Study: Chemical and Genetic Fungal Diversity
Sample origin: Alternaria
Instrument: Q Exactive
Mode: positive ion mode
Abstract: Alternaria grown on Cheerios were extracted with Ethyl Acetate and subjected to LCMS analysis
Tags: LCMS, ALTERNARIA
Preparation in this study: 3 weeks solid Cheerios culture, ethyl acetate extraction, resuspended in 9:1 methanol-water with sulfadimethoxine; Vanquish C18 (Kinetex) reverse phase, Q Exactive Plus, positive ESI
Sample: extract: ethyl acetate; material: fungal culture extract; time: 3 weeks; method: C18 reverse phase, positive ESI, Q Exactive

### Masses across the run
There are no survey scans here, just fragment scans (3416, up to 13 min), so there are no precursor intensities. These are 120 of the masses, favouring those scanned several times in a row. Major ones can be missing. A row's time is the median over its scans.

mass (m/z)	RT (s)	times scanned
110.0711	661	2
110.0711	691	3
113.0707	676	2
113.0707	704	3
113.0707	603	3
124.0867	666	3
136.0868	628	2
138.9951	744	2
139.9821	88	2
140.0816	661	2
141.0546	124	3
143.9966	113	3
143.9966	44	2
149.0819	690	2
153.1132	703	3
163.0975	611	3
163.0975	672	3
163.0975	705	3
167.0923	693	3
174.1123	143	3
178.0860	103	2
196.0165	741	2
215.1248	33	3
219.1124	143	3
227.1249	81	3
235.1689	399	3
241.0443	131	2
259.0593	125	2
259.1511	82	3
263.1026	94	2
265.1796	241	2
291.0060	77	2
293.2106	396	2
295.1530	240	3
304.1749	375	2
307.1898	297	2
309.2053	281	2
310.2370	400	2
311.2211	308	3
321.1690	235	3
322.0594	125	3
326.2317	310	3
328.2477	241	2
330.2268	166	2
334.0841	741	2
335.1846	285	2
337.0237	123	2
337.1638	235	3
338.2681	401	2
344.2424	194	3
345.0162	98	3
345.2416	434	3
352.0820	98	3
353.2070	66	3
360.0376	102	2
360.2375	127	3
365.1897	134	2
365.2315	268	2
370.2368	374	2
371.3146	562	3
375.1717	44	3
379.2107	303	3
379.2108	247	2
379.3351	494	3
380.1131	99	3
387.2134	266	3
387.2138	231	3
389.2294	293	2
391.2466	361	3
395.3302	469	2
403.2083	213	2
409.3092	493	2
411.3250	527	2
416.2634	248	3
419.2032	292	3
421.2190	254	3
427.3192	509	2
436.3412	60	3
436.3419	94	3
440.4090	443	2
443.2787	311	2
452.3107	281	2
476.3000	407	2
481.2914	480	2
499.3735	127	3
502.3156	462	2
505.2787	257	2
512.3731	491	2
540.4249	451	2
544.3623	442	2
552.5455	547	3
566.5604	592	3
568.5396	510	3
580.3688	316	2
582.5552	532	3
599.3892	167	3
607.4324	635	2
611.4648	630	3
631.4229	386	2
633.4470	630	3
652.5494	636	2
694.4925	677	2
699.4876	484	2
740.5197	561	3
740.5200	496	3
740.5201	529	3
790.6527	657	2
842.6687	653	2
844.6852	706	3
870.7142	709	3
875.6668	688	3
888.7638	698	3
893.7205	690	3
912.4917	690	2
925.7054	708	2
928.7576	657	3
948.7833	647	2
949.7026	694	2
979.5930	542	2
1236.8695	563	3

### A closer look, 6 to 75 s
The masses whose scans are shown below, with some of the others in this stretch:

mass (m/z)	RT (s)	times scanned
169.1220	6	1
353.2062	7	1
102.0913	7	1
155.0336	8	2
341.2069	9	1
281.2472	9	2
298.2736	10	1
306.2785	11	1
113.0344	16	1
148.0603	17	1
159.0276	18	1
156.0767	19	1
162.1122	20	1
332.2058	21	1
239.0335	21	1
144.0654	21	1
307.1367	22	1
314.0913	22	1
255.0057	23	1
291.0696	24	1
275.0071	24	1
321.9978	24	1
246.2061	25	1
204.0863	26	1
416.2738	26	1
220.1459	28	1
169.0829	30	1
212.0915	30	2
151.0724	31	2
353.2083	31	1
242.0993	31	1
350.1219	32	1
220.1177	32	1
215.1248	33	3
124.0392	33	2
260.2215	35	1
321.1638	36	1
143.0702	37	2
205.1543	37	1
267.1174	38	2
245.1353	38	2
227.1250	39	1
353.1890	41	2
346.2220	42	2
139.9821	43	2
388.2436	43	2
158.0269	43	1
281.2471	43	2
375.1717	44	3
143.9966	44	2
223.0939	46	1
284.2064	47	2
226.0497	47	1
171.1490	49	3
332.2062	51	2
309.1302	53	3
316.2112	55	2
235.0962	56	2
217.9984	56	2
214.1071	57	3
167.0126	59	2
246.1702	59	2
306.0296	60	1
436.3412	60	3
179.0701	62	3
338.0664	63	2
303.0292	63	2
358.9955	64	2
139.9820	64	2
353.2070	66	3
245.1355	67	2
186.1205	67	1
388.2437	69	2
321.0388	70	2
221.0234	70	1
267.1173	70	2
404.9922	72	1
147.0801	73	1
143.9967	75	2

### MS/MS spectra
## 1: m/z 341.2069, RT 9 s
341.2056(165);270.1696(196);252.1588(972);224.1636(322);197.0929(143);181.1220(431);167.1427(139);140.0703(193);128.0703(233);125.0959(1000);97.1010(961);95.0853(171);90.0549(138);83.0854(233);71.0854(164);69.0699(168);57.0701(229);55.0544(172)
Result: Ion formula probably C20H30NaO3+. The call may need more than this one scan.
Peak assignments: 55.0544 C4H7+ | 57.0701 C4H9+ | 69.0699 C5H9+ | 71.0854 C5H11+ | 83.0854 C6H11+ | 95.0853 C7H11+ | 97.1010 C7H13+ | 125.0959 C8H13O+ | 167.1427 C11H19O+ loss of C9H11NaO2 | 181.1220 C11H17O2+ loss of C9H13NaO | 197.0929 C12H14NaO+ loss of C8H16O2 | 341.2056 C20H30NaO3+ (precursor)

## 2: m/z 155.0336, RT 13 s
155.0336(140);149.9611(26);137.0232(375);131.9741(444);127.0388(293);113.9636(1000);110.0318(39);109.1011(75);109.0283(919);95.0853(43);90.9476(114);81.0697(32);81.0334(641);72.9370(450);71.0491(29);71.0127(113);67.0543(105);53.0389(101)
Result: Ion C7H7O4+, likely [M+H]+ of C7H6O4; structure open.
Peak assignments: 53.0389 C4H5+ loss of C3H2O4 | 67.0543 C5H7+ loss of C2O4 | 71.0127 C3H3O2+ loss of C4H4O2 | 81.0334 C5H5O+ loss of C2H2O3 | 109.0283 C6H5O2+ loss of CH2O2 | 127.0388 C6H7O3+ loss of CO | 137.0232 C7H5O3+ loss of H2O | 155.0336 C7H7O4+ (precursor)

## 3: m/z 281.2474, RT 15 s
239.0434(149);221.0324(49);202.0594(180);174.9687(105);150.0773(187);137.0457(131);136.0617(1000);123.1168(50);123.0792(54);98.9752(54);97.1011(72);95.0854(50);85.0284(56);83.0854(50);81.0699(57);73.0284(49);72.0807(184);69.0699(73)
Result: Ion formula probably C18H33O2+. Some main peaks are unassigned, so the spectrum may be mixed.

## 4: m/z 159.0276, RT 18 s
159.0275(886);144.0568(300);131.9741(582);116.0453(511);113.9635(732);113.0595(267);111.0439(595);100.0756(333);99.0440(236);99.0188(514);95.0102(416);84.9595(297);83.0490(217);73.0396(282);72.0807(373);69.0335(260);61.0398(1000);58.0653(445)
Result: Ion formula probably C5H4N4NaO+. Another ion of the same compound would help confirm this. Some main peaks are unassigned, so the spectrum may be mixed.

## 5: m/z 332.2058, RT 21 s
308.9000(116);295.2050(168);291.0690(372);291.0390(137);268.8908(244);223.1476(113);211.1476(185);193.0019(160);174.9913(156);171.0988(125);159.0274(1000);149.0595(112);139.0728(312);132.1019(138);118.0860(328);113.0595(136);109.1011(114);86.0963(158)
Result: Ion formula probably C16H30NO6+. A better scan would help confirm this.

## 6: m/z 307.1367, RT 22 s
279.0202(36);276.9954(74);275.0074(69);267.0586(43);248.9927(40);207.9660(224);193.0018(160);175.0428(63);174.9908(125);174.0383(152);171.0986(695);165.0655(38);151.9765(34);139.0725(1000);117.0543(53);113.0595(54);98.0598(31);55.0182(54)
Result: Ion formula probably C13H23O8+. The call may need more than this one scan. Some main peaks are unassigned, so the spectrum may be mixed.

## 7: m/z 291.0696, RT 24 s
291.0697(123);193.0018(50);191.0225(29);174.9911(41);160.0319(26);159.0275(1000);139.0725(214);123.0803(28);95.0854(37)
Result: [M+Na]+ of C10H12N4O5, probably Inosine, O=c1nc[nH]c2c1ncn2C1OC(CO)C(O)C1O. Another ion of the same compound would help confirm this.
Peak assignments: 159.0275 C5H4N4NaO+ loss of C5H8O4 | 291.0697 C10H12N4NaO5+ (precursor)

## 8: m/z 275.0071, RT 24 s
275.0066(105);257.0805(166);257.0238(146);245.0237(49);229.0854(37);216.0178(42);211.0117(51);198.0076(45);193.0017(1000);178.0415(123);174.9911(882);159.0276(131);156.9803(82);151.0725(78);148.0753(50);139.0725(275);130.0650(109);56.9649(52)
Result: Likely metal adduct ion.

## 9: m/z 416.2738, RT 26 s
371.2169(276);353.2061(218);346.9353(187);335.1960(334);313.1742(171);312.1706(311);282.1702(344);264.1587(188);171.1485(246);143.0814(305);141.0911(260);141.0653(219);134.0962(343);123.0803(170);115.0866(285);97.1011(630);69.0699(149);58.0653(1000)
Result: Neutral losses: C2H7N to 371.2169. Low-mass fragments fit 143.0814 C6H11N2O2+, 141.0911 C8H13O2+, 141.0653 C6H9N2O2+, 134.0962 C9H12N+, 123.0803 C8H11O+, 115.0866 C5H11N2O+, 97.1011 C7H13+, 69.0699 C5H9+, 58.0653 C3H8N+. Formula: undetermined. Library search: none.

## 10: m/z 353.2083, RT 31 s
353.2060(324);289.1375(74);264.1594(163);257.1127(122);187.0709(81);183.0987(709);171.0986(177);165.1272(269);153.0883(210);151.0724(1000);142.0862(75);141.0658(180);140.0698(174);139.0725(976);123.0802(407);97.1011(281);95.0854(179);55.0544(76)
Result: Ion C21H30NaO3+, likely [M+Na]+ of C21H30O3; structure open. Class: Prenol lipids. Another ion of the same compound would help confirm this.
Peak assignments: 55.0544 C4H7+ | 95.0854 C7H11+ | 97.1011 C7H13+ | 123.0802 C8H11O+ | 139.0725 C6H12NaO2+ | 151.0724 C7H12NaO2+ | 153.0883 C7H14NaO2+ | 165.1272 C11H17O+ loss of C10H13NaO2 | 171.0986 C7H16NaO3+ loss of C14H14 | 183.0987 C8H16NaO3+ loss of C13H14 | 353.2060 C21H30NaO3+ (precursor)

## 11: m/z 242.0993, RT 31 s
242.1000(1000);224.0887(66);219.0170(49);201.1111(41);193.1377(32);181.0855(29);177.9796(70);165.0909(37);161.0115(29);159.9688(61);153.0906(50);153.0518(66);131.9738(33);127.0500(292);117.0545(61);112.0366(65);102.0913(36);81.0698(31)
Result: Ion formula probably C9H17NNaO5+. A better scan would help confirm this.

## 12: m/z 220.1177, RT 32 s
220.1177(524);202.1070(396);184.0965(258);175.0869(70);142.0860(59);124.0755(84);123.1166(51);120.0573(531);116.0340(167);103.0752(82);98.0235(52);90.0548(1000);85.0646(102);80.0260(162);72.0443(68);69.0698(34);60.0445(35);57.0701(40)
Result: [M+H]+ of C9H17NO5. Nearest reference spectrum pantothenic acid, CC(C)(CO)C(O)C(=O)NCCC(=O)O; the fit is partial, so an isomer is as likely.
Peak assignments: 57.0701 C4H9+ loss of C5H9NO5 | 69.0698 C5H9+ loss of C4H9NO5 | 72.0443 C3H6NO+ loss of C6H12O4 | 85.0646 C5H9O+ loss of C4H9NO4 | 90.0548 C3H8NO2+ loss of C6H10O3 | 98.0235 C4H4NO2+ | 103.0752 C5H11O2+ loss of C4H7NO3 | 116.0340 C4H6NO3+ loss of C5H12O2 | 124.0755 C7H10NO+ | 142.0860 C7H12NO2+ loss of C2H6O3 | 184.0965 C9H14NO3+ loss of 2 H2O | 202.1070 C9H16NO4+ loss of H2O | 220.1177 C9H18NO5+ (precursor)

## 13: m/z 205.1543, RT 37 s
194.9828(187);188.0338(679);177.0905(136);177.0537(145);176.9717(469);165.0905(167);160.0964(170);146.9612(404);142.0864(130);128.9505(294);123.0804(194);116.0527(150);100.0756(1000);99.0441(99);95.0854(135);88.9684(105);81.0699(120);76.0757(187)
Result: Ion formula probably C9H21N2O3+.

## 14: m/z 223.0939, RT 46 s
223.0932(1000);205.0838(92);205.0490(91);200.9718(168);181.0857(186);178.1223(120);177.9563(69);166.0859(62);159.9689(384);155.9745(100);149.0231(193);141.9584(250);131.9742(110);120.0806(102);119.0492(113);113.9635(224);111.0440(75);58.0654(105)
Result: Neutral losses: H2O to 205.0838. Low-mass fragments fit 120.0806 C8H10N+, 111.0440 C6H7O2+, 58.0654 C3H8N+. Formula: undetermined. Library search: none.

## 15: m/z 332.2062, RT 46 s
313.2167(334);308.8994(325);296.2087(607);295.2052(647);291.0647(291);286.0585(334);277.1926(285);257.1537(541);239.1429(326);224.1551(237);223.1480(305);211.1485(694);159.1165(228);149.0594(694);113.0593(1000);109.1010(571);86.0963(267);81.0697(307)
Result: Ion formula probably C16H30NO6+.

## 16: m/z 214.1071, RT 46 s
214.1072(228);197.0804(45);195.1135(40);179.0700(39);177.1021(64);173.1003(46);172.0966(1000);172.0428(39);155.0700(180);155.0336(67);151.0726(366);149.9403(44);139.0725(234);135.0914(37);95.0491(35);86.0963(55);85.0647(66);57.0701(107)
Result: Ion C10H16NO4+, likely [M+H]+ of C10H15NO4; structure open.
Peak assignments: 57.0701 C4H9+ loss of C6H7NO4 | 85.0647 C5H9O+ loss of C5H7NO3 | 86.0963 C5H12N+ loss of C5H4O4 | 155.0336 C7H7O4+ loss of C3H9N | 155.0700 C8H11O3+ loss of C2H5NO | 172.0966 C8H14NO3+ loss of C2H2O | 197.0804 C10H13O4+ loss of NH3 | 214.1072 C10H16NO4+ (precursor)

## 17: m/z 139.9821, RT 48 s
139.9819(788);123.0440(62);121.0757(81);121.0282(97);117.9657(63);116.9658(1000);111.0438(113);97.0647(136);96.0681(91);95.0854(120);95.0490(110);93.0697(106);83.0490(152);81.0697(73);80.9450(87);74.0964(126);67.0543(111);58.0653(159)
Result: Formula: undetermined. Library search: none.

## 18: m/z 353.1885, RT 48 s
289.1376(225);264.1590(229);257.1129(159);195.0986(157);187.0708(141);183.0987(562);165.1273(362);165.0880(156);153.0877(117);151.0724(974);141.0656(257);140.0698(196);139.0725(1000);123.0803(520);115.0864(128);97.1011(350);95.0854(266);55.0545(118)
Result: Low-mass fragments fit 165.1273 C11H17O+, 141.0656 C6H9N2O2+, 123.0803 C8H11O+, 115.0864 C5H11N2O+, 97.1011 C7H13+, 95.0854 C7H11+, 55.0545 C4H7+. Formula: undetermined. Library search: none.

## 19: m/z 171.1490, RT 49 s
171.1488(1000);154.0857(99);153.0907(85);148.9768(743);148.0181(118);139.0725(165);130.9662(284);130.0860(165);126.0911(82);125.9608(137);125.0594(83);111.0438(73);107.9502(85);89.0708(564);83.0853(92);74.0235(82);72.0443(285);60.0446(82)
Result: Ion formula probably C9H19N2O+.

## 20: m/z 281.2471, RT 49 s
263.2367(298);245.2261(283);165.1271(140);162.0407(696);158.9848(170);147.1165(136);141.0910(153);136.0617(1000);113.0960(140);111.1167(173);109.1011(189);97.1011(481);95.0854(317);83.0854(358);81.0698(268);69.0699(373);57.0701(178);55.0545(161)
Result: Ion formula C18H33O2+; adduct and structure open.
Peak assignments: 55.0545 C4H7+ | 57.0701 C4H9+ | 69.0699 C5H9+ | 81.0698 C6H9+ | 83.0854 C6H11+ loss of C12H22O2 | 95.0854 C7H11+ loss of C11H22O2 | 97.1011 C7H13+ loss of C11H20O2 | 109.1011 C8H13+ loss of C10H20O2 | 111.1167 C8H15+ loss of C10H18O2 | 113.0960 C7H13O+ loss of C11H20O | 141.0910 C8H13O2+ loss of C10H20 | 147.1165 C11H15+ | 165.1271 C11H17O+ loss of C7H16O | 245.2261 C18H29+ loss of 2 H2O | 263.2367 C18H31O+ loss of H2O

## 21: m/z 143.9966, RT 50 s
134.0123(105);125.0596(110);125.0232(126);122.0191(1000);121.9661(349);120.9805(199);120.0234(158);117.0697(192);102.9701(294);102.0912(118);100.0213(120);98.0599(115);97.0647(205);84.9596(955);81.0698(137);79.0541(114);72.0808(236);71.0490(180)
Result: Formula: undetermined. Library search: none.

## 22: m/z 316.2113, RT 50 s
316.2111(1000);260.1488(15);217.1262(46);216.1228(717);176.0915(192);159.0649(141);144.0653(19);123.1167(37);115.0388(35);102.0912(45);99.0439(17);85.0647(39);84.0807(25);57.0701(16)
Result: [M+H]+ of C16H29NO5; best candidate, uncertain: COC(=O)CCC(=O)OCCN1C(C)(C)CC(O)CC1(C)C.
Peak assignments: 85.0647 C5H9O+ | 102.0912 C5H12NO+ | 115.0388 C5H7O3+ | 123.1167 C9H15+ loss of C7H15NO5 | 159.0649 C7H11O4+ loss of C9H19NO | 176.0915 C7H14NO4+ loss of C9H16O | 216.1228 C10H18NO4+ loss of C6H12O | 316.2111 C16H30NO5+ (precursor)
Possible structures for C16H29NO5 [M+H]+ (probability): 0.66 COC(=O)CCC(=O)OCCN1C(C)(C)CC(O)CC1(C)C | 0.06 C=C(CC(=O)OC)OOCCN1C(C)(C)CC(O)CC1(C)C | 0.03 COC(=O)CCC(=O)OCCN1C(C)(C)CCC(O)C1(C)C | 0.25 other

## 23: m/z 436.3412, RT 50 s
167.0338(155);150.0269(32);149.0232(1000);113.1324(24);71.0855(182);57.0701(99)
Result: Ion C26H46NO4+, likely [M+NH4]+ of C26H42O4; structure open. Class: Benzene and substituted derivatives.
Peak assignments: 57.0701 C4H9+ | 71.0855 C5H11+ | 149.0232 C8H5O3+ | 167.0338 C8H7O4+
Possible structures for C26H42O4 [M+NH4]+ (probability): 0.11 Dinonyl phthalate, CCCCCCCCCOC(=O)c1ccccc1C(=O)OCCCCCCCCC | 0.05 Octyl decyl phthalate, CCCCCCCCCCOC(=O)c1ccccc1C(=O)OCCCCCCCC | 0.04 1-O-heptyl 2-O-undecyl benzene-1,2-dicarboxylate, CCCCCCCCCCCOC(=O)c1ccccc1C(=O)OCCCCCCC | 0.03 bis(2-ethylheptyl) benzene-1,2-dicarboxylate, CCCCCC(CC)COC(=O)c1ccccc1C(=O)OCC(CC)CCCCC | 0.77 other

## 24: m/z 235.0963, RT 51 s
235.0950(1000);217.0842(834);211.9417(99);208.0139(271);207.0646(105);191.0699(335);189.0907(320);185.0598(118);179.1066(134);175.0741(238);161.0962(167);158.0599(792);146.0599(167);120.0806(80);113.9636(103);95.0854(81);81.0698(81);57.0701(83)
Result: Ion C13H15O4+, likely [M+H]+ of C13H14O4; structure open.

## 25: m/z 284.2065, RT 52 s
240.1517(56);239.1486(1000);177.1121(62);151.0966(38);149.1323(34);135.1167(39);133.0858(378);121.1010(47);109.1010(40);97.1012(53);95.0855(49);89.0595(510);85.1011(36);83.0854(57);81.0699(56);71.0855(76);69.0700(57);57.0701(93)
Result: Ion C12H30NO6+, likely [M+NH4]+ of C12H26O6; structure open.
Peak assignments: 57.0701 C4H9+ | 69.0700 C5H9+ | 71.0855 C5H11+ | 81.0699 C6H9+ | 83.0854 C6H11+ | 89.0595 C4H9O2+ | 95.0855 C7H11+ | 97.1012 C7H13+ | 133.0858 C6H13O3+ | 239.1486 C10H23O6+ loss of C2H7N
Possible structures for C12H26O6 [M+NH4]+ (probability): 0.11 3,6,9,12,15-Pentaoxaheptadecan-1-ol, CCOCCOCCOCCOCCOCCO | 0.89 other

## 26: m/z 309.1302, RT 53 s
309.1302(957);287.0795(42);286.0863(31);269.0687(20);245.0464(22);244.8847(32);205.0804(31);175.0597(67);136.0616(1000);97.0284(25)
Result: Ion formula probably C12H17N6O4+.
Peak assignments: 136.0616 C5H6N5+ loss of C7H11NO4 | 309.1302 C12H17N6O4+ (precursor)

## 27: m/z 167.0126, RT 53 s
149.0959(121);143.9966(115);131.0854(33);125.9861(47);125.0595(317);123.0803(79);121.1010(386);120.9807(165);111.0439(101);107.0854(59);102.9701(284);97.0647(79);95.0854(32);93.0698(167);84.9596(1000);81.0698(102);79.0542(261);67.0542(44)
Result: Reads as calcium adduct ion (CaC5H7N2O2+). A better scan would help confirm this.

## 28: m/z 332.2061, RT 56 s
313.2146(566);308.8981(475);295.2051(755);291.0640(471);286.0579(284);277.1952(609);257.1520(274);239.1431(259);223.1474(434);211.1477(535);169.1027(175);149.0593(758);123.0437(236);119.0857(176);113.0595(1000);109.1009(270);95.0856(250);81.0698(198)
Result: Ion formula probably C16H30NO6+. A better scan would help confirm this.

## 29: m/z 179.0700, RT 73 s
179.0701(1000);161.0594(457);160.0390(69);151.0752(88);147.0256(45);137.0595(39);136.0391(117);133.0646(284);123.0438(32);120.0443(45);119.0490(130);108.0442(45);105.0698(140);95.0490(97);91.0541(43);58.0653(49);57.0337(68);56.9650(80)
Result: Ion formula C10H11O3+; adduct and structure open.
Peak assignments: 57.0337 C3H5O+ loss of C7H6O2 | 91.0541 C7H7+ loss of C3H4O3 | 95.0490 C6H7O+ loss of C4H4O2 | 105.0698 C8H9+ loss of C2H2O3 | 119.0490 C8H7O+ loss of C2H4O2 | 123.0438 C7H7O2+ loss of C3H4O | 133.0646 C9H9O+ loss of CH2O2 | 137.0595 C8H9O2+ loss of C2H2O | 151.0752 C9H11O2+ loss of CO | 161.0594 C10H9O2+ loss of H2O | 179.0701 C10H11O3+ (precursor)

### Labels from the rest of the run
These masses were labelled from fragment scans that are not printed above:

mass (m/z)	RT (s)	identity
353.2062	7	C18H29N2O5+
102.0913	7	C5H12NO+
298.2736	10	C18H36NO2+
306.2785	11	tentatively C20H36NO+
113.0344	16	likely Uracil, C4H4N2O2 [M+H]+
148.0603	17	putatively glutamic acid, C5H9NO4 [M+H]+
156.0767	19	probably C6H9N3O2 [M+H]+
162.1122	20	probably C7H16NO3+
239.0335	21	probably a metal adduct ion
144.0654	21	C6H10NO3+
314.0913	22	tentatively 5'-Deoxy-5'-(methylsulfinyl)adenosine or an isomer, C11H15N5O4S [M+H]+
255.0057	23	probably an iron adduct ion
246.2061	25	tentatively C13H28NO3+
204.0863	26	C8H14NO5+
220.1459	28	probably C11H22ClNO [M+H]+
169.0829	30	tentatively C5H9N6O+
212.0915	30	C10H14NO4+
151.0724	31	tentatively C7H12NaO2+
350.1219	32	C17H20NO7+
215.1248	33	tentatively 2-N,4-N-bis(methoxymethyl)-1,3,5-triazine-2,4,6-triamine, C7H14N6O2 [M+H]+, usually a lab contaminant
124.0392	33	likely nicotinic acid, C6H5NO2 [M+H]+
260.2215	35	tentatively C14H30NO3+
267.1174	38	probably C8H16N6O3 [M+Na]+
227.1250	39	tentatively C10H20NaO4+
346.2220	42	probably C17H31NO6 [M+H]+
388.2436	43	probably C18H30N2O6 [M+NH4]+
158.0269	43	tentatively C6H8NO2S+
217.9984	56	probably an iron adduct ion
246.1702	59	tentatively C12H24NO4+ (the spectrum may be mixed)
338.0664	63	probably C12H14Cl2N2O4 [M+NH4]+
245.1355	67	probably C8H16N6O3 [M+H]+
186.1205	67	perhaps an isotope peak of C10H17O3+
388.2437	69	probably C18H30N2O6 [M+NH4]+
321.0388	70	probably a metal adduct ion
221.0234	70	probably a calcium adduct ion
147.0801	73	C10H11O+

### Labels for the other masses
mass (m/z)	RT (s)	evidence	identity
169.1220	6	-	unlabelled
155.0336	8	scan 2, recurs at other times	probably C7H6O4 [M+H]+ (perhaps background, or a peak's tail)
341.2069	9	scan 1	tentatively C20H30NaO3+
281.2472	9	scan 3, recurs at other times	tentatively C18H33O2+ (the spectrum may be mixed) (perhaps background, or a peak's tail)
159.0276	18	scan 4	tentatively C5H4N4NaO+ (the spectrum may be mixed)
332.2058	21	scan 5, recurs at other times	tentatively C16H30NO6+ (perhaps background, or a peak's tail)
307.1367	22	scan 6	tentatively C13H23O8+ (the spectrum may be mixed)
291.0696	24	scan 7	likely Inosine, C10H12N4O5 [M+Na]+
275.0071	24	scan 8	probably a metal adduct ion
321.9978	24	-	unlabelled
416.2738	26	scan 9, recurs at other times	unlabelled (perhaps background, or a peak's tail)
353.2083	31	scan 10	probably C21H30O3 [M+Na]+
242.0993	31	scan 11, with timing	probably [M+Na]+ of the molecule that gives 220.1177 (tentatively pantothenic acid or an isomer)
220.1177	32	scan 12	tentatively pantothenic acid or an isomer, C9H17NO5 [M+H]+
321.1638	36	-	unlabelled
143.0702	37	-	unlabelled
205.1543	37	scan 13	tentatively C9H21N2O3+
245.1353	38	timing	probably [M+H]+ of the molecule that gives 267.1174 (C8H16N6O3)
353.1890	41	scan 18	unlabelled
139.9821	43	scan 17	unlabelled
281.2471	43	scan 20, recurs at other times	C18H33O2+ (perhaps background, or a peak's tail)
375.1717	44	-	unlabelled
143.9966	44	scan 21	unlabelled
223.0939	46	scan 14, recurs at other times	unlabelled (perhaps background, or a peak's tail)
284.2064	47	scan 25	probably C12H26O6 [M+NH4]+
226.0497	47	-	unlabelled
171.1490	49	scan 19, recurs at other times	tentatively C9H19N2O+ (perhaps background, or a peak's tail)
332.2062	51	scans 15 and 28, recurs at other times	tentatively C16H30NO6+ (perhaps background, or a peak's tail)
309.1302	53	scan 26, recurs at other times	tentatively C12H17N6O4+ (perhaps background, or a peak's tail)
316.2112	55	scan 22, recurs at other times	tentatively COC(=O)CCC(=O)OCCN1C(C)(C)CC(O)CC1(C)C, C16H29NO5 [M+H]+, usually a lab contaminant (perhaps background, or a peak's tail)
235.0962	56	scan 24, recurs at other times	probably C13H14O4 [M+H]+ (perhaps background, or a peak's tail)
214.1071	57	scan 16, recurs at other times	probably C10H15NO4 [M+H]+ (perhaps background, or a peak's tail)
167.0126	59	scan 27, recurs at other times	probably a calcium adduct ion (perhaps background, or a peak's tail)
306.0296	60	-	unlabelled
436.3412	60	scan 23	probably C26H42O4 [M+NH4]+
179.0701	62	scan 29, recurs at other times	C10H11O3+ (perhaps background, or a peak's tail)
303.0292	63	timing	probably [M+H-H2O]+ of the molecule that gives 338.0664 (C12H14Cl2N2O4)
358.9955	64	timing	probably [M+K]+ of the molecule that gives 338.0664 (C12H14Cl2N2O4)
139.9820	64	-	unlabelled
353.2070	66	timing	probably [M+H-H2O]+ of the molecule that gives 388.2437 (C18H30N2O6)
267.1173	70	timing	probably [M+Na]+ of the molecule that gives 245.1355 (C8H16N6O3)
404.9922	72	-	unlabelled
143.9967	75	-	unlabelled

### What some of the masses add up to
- At 32 s, 2 masses probably come from one molecule, tentatively pantothenic acid or an isomer (C9H17NO5): 220.1177 [M+H]+ and 242.0993 [M+Na]+.
- At 38 s, 2 masses probably come from one molecule, C8H16N6O3: 267.1174 [M+Na]+ and 245.1353 [M+H]+.
- At 63 s, 3 masses probably come from one molecule, C12H14Cl2N2O4: 338.0664 [M+NH4]+, 358.9955 [M+K]+ and 303.0292 [M+H-H2O]+.
- At 67 s, 2 masses probably come from one molecule, C8H16N6O3: 245.1355 [M+H]+ and 267.1173 [M+Na]+.
- At 69 s, 2 masses probably come from one molecule, C18H30N2O6: 388.2437 [M+NH4]+ and 353.2070 [M+H-H2O]+.